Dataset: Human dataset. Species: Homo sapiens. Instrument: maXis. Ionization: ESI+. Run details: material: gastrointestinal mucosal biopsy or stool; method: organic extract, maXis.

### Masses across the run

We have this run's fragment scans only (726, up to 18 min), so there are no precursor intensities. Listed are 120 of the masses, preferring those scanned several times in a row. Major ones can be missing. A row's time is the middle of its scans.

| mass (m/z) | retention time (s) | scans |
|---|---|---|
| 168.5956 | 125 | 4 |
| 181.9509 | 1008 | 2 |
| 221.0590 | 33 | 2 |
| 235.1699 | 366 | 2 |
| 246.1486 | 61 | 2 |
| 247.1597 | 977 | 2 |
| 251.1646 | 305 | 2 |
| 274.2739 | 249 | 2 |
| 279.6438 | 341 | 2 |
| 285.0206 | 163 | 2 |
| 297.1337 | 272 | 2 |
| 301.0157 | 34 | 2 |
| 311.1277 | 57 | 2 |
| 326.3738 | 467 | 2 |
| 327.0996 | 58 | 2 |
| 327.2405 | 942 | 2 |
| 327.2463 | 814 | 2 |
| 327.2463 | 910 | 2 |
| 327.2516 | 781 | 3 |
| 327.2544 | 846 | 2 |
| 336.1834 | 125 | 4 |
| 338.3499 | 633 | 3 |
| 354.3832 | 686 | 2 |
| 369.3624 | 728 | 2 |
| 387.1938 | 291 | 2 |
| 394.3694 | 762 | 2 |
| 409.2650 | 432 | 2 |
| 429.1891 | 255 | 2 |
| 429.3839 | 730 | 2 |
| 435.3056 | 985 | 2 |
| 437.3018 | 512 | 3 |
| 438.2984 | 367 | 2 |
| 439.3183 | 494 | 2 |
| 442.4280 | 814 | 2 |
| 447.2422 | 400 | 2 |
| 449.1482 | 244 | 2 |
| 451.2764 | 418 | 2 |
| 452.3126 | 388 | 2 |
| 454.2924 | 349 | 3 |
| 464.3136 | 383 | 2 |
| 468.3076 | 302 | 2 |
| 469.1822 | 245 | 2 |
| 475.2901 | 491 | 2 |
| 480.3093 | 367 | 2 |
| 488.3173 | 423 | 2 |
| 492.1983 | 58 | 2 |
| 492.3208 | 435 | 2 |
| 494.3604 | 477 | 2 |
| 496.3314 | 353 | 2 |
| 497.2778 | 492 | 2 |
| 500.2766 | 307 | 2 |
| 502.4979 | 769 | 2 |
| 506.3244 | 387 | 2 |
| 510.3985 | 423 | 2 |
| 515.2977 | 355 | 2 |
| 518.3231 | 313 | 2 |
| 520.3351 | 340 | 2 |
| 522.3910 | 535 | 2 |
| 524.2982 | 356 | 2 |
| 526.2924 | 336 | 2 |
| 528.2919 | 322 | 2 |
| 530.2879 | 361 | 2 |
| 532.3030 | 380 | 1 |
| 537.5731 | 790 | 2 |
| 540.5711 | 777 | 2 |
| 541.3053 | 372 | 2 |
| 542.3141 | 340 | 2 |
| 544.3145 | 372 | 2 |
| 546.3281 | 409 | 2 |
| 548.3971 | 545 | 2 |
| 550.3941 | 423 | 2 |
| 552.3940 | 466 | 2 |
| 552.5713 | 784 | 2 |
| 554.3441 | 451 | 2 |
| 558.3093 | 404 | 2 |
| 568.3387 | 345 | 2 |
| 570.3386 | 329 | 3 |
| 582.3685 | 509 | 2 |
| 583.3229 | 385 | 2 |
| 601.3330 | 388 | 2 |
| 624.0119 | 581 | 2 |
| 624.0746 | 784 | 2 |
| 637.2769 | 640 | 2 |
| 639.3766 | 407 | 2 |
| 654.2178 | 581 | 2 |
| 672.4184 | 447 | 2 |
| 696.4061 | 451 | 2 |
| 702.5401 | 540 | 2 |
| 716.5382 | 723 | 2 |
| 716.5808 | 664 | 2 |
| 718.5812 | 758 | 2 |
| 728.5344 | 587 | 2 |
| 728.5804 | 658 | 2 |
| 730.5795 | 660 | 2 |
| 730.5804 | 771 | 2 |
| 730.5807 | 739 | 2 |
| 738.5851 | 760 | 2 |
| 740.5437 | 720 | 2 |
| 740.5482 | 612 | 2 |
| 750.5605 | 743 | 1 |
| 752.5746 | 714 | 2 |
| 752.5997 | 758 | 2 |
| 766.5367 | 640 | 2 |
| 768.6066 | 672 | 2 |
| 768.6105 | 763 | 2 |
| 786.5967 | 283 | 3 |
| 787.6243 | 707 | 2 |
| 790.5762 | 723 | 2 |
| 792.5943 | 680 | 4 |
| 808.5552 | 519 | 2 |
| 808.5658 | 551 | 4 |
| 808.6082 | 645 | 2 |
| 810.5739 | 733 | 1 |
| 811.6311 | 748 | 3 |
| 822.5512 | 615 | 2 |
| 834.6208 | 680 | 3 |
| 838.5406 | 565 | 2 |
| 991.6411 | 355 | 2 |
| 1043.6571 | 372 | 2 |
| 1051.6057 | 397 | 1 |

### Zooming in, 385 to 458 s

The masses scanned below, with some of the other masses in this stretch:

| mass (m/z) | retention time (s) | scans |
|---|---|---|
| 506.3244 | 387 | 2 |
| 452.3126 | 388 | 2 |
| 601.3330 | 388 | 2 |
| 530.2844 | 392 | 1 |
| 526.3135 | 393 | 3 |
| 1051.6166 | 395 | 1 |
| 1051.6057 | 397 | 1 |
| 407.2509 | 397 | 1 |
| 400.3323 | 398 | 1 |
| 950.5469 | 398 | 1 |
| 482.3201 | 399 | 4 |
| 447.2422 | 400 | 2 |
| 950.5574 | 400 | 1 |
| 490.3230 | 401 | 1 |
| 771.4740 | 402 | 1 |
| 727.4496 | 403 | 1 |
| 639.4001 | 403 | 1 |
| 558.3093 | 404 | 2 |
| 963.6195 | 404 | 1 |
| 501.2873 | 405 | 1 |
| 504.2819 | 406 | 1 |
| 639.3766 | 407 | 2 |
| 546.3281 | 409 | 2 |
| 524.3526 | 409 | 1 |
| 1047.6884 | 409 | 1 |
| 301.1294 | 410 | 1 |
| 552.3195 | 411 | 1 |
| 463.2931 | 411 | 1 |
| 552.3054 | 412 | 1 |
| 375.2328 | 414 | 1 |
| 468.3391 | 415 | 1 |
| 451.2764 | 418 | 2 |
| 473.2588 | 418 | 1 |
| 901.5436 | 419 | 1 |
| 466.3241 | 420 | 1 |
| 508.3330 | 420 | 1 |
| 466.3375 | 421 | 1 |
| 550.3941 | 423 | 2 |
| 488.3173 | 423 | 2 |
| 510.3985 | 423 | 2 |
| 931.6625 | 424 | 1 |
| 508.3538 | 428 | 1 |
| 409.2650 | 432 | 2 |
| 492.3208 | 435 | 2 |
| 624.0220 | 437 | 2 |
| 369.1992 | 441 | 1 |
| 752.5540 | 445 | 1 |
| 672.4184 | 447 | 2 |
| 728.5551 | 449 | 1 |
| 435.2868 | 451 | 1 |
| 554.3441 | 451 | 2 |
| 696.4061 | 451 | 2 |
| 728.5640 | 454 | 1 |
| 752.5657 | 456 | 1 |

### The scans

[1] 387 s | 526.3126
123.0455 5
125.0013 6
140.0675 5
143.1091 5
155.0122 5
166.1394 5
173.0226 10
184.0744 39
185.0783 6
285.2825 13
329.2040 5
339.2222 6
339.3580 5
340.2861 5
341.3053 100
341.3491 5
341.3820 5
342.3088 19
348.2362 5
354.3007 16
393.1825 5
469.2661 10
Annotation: A weak lead: LPS 18:0, C24H48NO9P, [M+H]+. Estimated probability 0.55.
Peak formulas, by exact mass:
- 354.3007 = C21H40NO3+
- 348.2362 = C17H34NO6+
- 341.3053 = C21H41O3+
- 340.2861 = C20H38NO3+

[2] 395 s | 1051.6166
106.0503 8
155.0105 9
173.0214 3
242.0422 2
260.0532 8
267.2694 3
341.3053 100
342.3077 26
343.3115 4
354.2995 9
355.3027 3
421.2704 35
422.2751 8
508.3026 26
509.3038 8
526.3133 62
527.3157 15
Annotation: Comes out with scan 1, and the two masses fit one molecule, C24H48NO9P, as [M+H]+ there and [2M+H]+ here. So this ion is probably C48H97N2O18P2+.
Peak formulas, by exact mass:
- 354.2995 = C21H40NO3+
- 155.0105 = C3H8O5P+
- 106.0503 = C3H8NO3+

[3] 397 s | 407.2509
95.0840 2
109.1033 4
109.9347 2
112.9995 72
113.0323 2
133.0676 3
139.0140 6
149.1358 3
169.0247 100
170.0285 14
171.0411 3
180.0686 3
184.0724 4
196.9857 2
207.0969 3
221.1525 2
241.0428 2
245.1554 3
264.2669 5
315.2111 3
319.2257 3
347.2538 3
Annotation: Likely formula C20H39O6P ([M+H]+, ion C20H40O6P+). Estimated probability 0.77.
Possible structures (probability):
- CCCCCCCCCCCCCCCC(=O)OCC1COP(=O)(OC)O1 as [M+H]+ (in silico) (16%)
- CCCCCCCCCCCCCCCC(=O)OCC(O)COP(=O)(O)OC as [M+H-H2O]+ (9%)
- none of these (75%)
Peak formulas, by exact mass:
- 169.0247 = C4H10O5P+
- 139.0140 = C3H8O4P+
- 112.9995 = CH6O4P+

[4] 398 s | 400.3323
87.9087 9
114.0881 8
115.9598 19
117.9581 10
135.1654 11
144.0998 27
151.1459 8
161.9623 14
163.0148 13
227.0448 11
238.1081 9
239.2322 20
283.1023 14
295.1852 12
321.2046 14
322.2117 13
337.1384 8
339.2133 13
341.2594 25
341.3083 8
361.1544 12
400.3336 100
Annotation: Mass differences fit C3H9N to 341.2594.

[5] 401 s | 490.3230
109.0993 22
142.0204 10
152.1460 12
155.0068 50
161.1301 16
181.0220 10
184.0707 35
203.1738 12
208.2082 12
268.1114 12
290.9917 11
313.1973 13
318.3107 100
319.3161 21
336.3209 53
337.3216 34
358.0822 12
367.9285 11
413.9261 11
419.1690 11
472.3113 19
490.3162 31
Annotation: Mass differences fit H2O to 472.3113.

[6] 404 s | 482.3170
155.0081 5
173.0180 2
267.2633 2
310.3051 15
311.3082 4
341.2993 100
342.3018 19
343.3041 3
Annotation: Best ion formula, uncertain: C23H47NO7P+. The selected precursor is its M+2 isotope peak.

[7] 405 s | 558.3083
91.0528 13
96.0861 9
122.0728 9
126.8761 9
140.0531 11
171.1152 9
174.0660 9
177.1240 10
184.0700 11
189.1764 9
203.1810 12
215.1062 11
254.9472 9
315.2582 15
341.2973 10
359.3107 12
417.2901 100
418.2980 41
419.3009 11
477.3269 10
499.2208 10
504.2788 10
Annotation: Mass differences fit 3 H2O to 504.2788, C2H8NO4P to 417.2901.

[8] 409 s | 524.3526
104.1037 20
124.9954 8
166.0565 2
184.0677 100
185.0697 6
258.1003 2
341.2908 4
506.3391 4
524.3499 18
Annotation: Best ion formula, uncertain: C27H51NNaO7+. This ion alone may not settle the call. Much of the strong signal is not assigned to this ion.

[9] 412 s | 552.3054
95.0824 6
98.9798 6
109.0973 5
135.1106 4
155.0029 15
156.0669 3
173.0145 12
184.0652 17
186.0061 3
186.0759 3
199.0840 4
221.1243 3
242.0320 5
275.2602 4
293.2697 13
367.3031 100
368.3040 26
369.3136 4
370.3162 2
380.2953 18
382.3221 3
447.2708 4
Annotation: Formula candidates: C27H48NNaO7P+, score 0.37.

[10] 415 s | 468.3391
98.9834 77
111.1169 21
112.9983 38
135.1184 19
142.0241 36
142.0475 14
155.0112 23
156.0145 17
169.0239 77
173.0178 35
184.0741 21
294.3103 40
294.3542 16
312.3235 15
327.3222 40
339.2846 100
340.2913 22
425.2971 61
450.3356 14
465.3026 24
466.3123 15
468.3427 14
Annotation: Mass differences fit C2H8NO4P to 327.3222. Fragments with one fitting formula: 111.1169 C8H15+.

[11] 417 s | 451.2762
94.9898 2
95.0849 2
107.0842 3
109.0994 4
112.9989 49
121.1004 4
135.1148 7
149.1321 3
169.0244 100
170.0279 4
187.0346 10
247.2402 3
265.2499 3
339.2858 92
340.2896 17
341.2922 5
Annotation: Likely formula C22H43O7P ([M+H]+, ion C22H44O7P+). Estimated probability 0.95. Class: Glycerophospholipids.
Peak formulas, by exact mass:
- 339.2858 = C21H39O3+
- 187.0346 = C4H12O6P+
- 169.0244 = C4H10O5P+
- 121.1004 = C9H13+
- 112.9989 = CH6O4P+

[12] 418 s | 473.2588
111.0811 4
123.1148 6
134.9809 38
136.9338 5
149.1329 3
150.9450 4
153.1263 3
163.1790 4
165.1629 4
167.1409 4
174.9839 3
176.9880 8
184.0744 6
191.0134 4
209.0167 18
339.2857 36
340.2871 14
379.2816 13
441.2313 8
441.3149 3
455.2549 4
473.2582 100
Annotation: Elutes with scan 11, and the two masses fit one molecule, C22H43O7P, as [M+H]+ there and [M+Na]+ here. A weak lead: LPA 19:1, C22H43O7P, [M+Na]+. A better scan would help confirm this. Estimated probability 0.70.
Peak formulas, by exact mass:
- 473.2582 = C22H43NaO7P+ precursor
- 455.2549 = C22H41NaO6P+
- 379.2816 = C21H40NaO4+
- 209.0167 = C4H11NaO6P+
- 167.1409 = C9H20NaO+
- 165.1629 = C12H21+
- 153.1263 = C10H17O+
- 149.1329 = C11H17+
- 134.9809 = CH5NaO4P+
- 111.0811 = C7H11O+

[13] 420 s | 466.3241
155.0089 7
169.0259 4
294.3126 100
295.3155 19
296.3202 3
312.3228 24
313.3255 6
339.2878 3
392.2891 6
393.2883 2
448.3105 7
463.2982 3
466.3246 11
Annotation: Likely the lipid LPE O-18:1 (C23H48NO6P, [M+H]+). A better scan would help confirm this. Estimated probability 0.81.
Peak formulas, by exact mass:
- 466.3246 = C23H49NO6P+ precursor
- 392.2891 = C20H43NO4P+
- 312.3228 = C20H42NO+
- 294.3126 = C20H40N+
- 169.0259 = C4H10O5P+
- 155.0089 = C3H8O5P+

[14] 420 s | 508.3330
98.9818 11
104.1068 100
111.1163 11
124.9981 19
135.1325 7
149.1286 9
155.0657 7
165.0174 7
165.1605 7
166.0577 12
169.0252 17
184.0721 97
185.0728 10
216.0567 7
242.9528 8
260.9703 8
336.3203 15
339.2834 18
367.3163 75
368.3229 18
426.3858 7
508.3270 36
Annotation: Mass differences fit C2H8NO4P to 367.3163. Fragments with one fitting formula: 111.1163 C8H15+, 104.1068 C5H14NO+.

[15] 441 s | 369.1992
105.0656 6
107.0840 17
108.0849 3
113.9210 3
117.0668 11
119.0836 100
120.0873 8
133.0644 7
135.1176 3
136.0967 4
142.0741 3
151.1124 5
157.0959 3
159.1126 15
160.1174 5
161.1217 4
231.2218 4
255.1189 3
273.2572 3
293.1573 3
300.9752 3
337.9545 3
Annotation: Best ion formula, uncertain: C22H26FN2O2+. A better scan would help confirm this. Much of the strong signal is not assigned to this ion.

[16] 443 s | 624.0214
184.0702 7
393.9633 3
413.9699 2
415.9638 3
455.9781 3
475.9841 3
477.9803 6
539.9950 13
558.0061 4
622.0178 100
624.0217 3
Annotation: Reads as inorganic or metal-containing ion. Estimated probability 0.80.

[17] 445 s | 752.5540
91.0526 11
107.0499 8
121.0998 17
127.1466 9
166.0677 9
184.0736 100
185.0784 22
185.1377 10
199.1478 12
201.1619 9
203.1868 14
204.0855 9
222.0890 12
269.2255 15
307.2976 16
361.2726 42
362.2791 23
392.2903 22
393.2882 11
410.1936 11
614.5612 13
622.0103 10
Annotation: Best ion formula, uncertain: C43H79NO7P+. Estimated probability 0.76. Class: Glycerophospholipids.
Peak formulas, by exact mass:
- 392.2903 = C20H43NO4P+
- 362.2791 = C19H41NO3P+
- 361.2726 = C23H37O3+
- 307.2976 = C21H39O+
- 269.2255 = C20H29+
- 201.1619 = C15H21+
- 199.1478 = C15H19+
- 127.1466 = C9H19+
- 121.0998 = C9H13+
- 107.0499 = C7H7O+
- 91.0526 = C7H7+

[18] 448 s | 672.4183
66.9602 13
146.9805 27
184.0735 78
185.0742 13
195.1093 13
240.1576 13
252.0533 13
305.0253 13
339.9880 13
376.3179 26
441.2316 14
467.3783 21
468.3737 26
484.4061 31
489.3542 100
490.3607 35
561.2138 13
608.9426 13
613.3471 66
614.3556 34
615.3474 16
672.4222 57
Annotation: Likely the lipid PC 25:1;O (C33H64NO9P, [M+Na]+). Estimated probability 0.81.
Peak formulas, by exact mass:
- 672.4222 = C33H64NNaO9P+ precursor
- 613.3471 = C30H55NaO9P+
- 146.9805 = C2H5NaO4P+

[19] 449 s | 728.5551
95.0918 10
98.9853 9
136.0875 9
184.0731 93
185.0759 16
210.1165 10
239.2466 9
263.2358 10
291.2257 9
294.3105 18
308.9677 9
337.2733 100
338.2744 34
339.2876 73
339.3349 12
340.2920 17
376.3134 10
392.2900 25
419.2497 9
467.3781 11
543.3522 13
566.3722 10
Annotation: The ion is C41H79NO7P+. Estimated probability 0.91. Class: Glycerophospholipids.
Peak formulas, by exact mass:
- 392.2900 = C20H43NO4P+
- 339.2876 = C21H39O3+
- 337.2733 = C21H37O3+
- 263.2358 = C18H31O+

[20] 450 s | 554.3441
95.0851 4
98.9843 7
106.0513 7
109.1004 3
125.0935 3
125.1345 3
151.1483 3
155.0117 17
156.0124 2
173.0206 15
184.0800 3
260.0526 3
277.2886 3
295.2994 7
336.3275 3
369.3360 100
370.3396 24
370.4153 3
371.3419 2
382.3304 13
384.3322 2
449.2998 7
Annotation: Likely the lipid LPS 20:0 (C26H52NO9P, [M+H]+). Estimated probability 0.75.
Peak formulas, by exact mass:
- 449.2998 = C23H46O6P+
- 382.3304 = C23H44NO3+
- 369.3360 = C23H45O3+
- 295.2994 = C20H39O+
- 173.0206 = C3H10O6P+
- 98.9843 = H4O4P+
- 95.0851 = C7H11+

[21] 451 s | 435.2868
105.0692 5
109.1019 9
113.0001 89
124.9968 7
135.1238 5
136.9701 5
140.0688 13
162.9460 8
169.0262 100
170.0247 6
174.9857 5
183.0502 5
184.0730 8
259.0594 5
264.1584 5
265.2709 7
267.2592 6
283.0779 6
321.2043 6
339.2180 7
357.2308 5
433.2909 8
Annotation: Best ion formula, uncertain: C22H44O6P+. Estimated probability 0.59.
Possible structures (probability):
- CCCCCCCCCCCCCCCCCC(=O)OCC(O)COP(=O)(O)OC as [M+H-H2O]+ (16%)
- (4-octadecanoyloxy-3-oxobutyl)phosphonic acid, CCCCCCCCCCCCCCCCCC(=O)OCC(=O)CCP(=O)(O)O as [M+H]+ (7%)
- none of these (77%)
Peak formulas, by exact mass:
- 169.0262 = C4H10O5P+
- 113.0001 = CH6O4P+
- 109.1019 = C8H13+
- 105.0692 = C8H9+

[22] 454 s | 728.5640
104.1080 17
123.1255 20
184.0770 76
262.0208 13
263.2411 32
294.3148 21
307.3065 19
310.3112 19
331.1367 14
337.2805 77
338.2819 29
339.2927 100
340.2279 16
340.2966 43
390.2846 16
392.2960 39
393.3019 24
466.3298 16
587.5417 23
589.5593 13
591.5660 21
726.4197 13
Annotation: Best ion formula, uncertain: C41H79NO7P+. A better scan would help confirm this.

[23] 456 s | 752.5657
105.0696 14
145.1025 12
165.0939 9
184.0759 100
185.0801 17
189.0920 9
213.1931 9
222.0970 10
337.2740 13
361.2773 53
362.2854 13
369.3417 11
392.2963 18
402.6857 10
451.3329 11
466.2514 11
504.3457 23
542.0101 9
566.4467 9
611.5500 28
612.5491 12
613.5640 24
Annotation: Mass differences fit C2H8NO4P to 611.5500. Fragments with one fitting formula: 105.0696 C8H9+.

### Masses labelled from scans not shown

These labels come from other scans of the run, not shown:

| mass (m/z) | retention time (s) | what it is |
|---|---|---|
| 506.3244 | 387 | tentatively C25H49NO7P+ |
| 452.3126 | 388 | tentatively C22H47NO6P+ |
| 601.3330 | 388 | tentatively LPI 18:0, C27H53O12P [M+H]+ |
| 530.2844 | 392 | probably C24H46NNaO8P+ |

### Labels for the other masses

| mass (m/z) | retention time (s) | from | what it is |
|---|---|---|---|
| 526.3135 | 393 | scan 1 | tentatively LPS 18:0, C24H48NO9P [M+H]+ |
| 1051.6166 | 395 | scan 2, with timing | probably [2M+H]+ of the molecule that gives 526.3135 (tentatively LPS 18:0) |
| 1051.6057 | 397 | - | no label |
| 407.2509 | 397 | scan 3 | probably C20H39O6P [M+H]+ |
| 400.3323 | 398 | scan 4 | no label |
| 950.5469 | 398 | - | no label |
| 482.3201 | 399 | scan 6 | perhaps an isotope peak of C23H47NO7P+ |
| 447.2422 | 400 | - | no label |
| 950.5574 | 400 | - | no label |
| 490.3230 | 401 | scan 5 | no label |
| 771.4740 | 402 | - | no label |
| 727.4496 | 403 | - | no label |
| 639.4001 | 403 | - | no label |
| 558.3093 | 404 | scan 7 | no label |
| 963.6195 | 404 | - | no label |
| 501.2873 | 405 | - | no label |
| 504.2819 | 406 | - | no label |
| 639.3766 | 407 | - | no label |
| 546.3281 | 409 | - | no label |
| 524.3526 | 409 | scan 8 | tentatively C27H51NNaO7+ (the spectrum may be mixed) |
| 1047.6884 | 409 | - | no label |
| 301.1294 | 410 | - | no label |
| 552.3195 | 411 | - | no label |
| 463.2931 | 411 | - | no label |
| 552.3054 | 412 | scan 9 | no label |
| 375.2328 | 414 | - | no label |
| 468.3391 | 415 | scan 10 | no label |
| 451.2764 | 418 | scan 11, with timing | probably [M+H]+ of the molecule that gives 473.2588 (tentatively LPA 19:1) |
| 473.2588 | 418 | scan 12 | tentatively LPA 19:1, C22H43O7P [M+Na]+ |
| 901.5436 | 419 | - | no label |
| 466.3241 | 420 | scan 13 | likely LPE O-18:1, C23H48NO6P [M+H]+ |
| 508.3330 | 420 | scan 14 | no label |
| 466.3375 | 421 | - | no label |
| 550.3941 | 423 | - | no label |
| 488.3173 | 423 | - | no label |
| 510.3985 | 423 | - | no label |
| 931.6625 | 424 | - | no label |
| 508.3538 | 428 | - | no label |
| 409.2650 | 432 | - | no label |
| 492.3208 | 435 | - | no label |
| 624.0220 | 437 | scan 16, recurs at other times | probably an inorganic or metal-containing ion (perhaps background, or a peak's tail) |
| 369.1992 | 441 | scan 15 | tentatively C22H26FN2O2+ (the spectrum may be mixed) |
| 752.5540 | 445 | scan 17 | tentatively C43H79NO7P+ |
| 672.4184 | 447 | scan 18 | likely PC 25:1;O, C33H64NO9P [M+Na]+ |
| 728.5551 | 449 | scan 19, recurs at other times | C41H79NO7P+ (perhaps background, or a peak's tail) |
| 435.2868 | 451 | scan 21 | tentatively C22H44O6P+ |
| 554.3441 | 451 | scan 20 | likely LPS 20:0, C26H52NO9P [M+H]+ |
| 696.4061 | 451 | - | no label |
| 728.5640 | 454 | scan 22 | tentatively C41H79NO7P+ |
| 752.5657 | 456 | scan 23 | no label |

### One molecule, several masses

- At 393 s, 2 masses probably come from one molecule, tentatively LPS 18:0 (C24H48NO9P): 526.3135 [M+H]+ and 1051.6166 [2M+H]+.
- At 418 s, 2 masses probably come from one molecule, tentatively LPA 19:1 (C22H43O7P): 473.2588 [M+Na]+ and 451.2764 [M+H]+.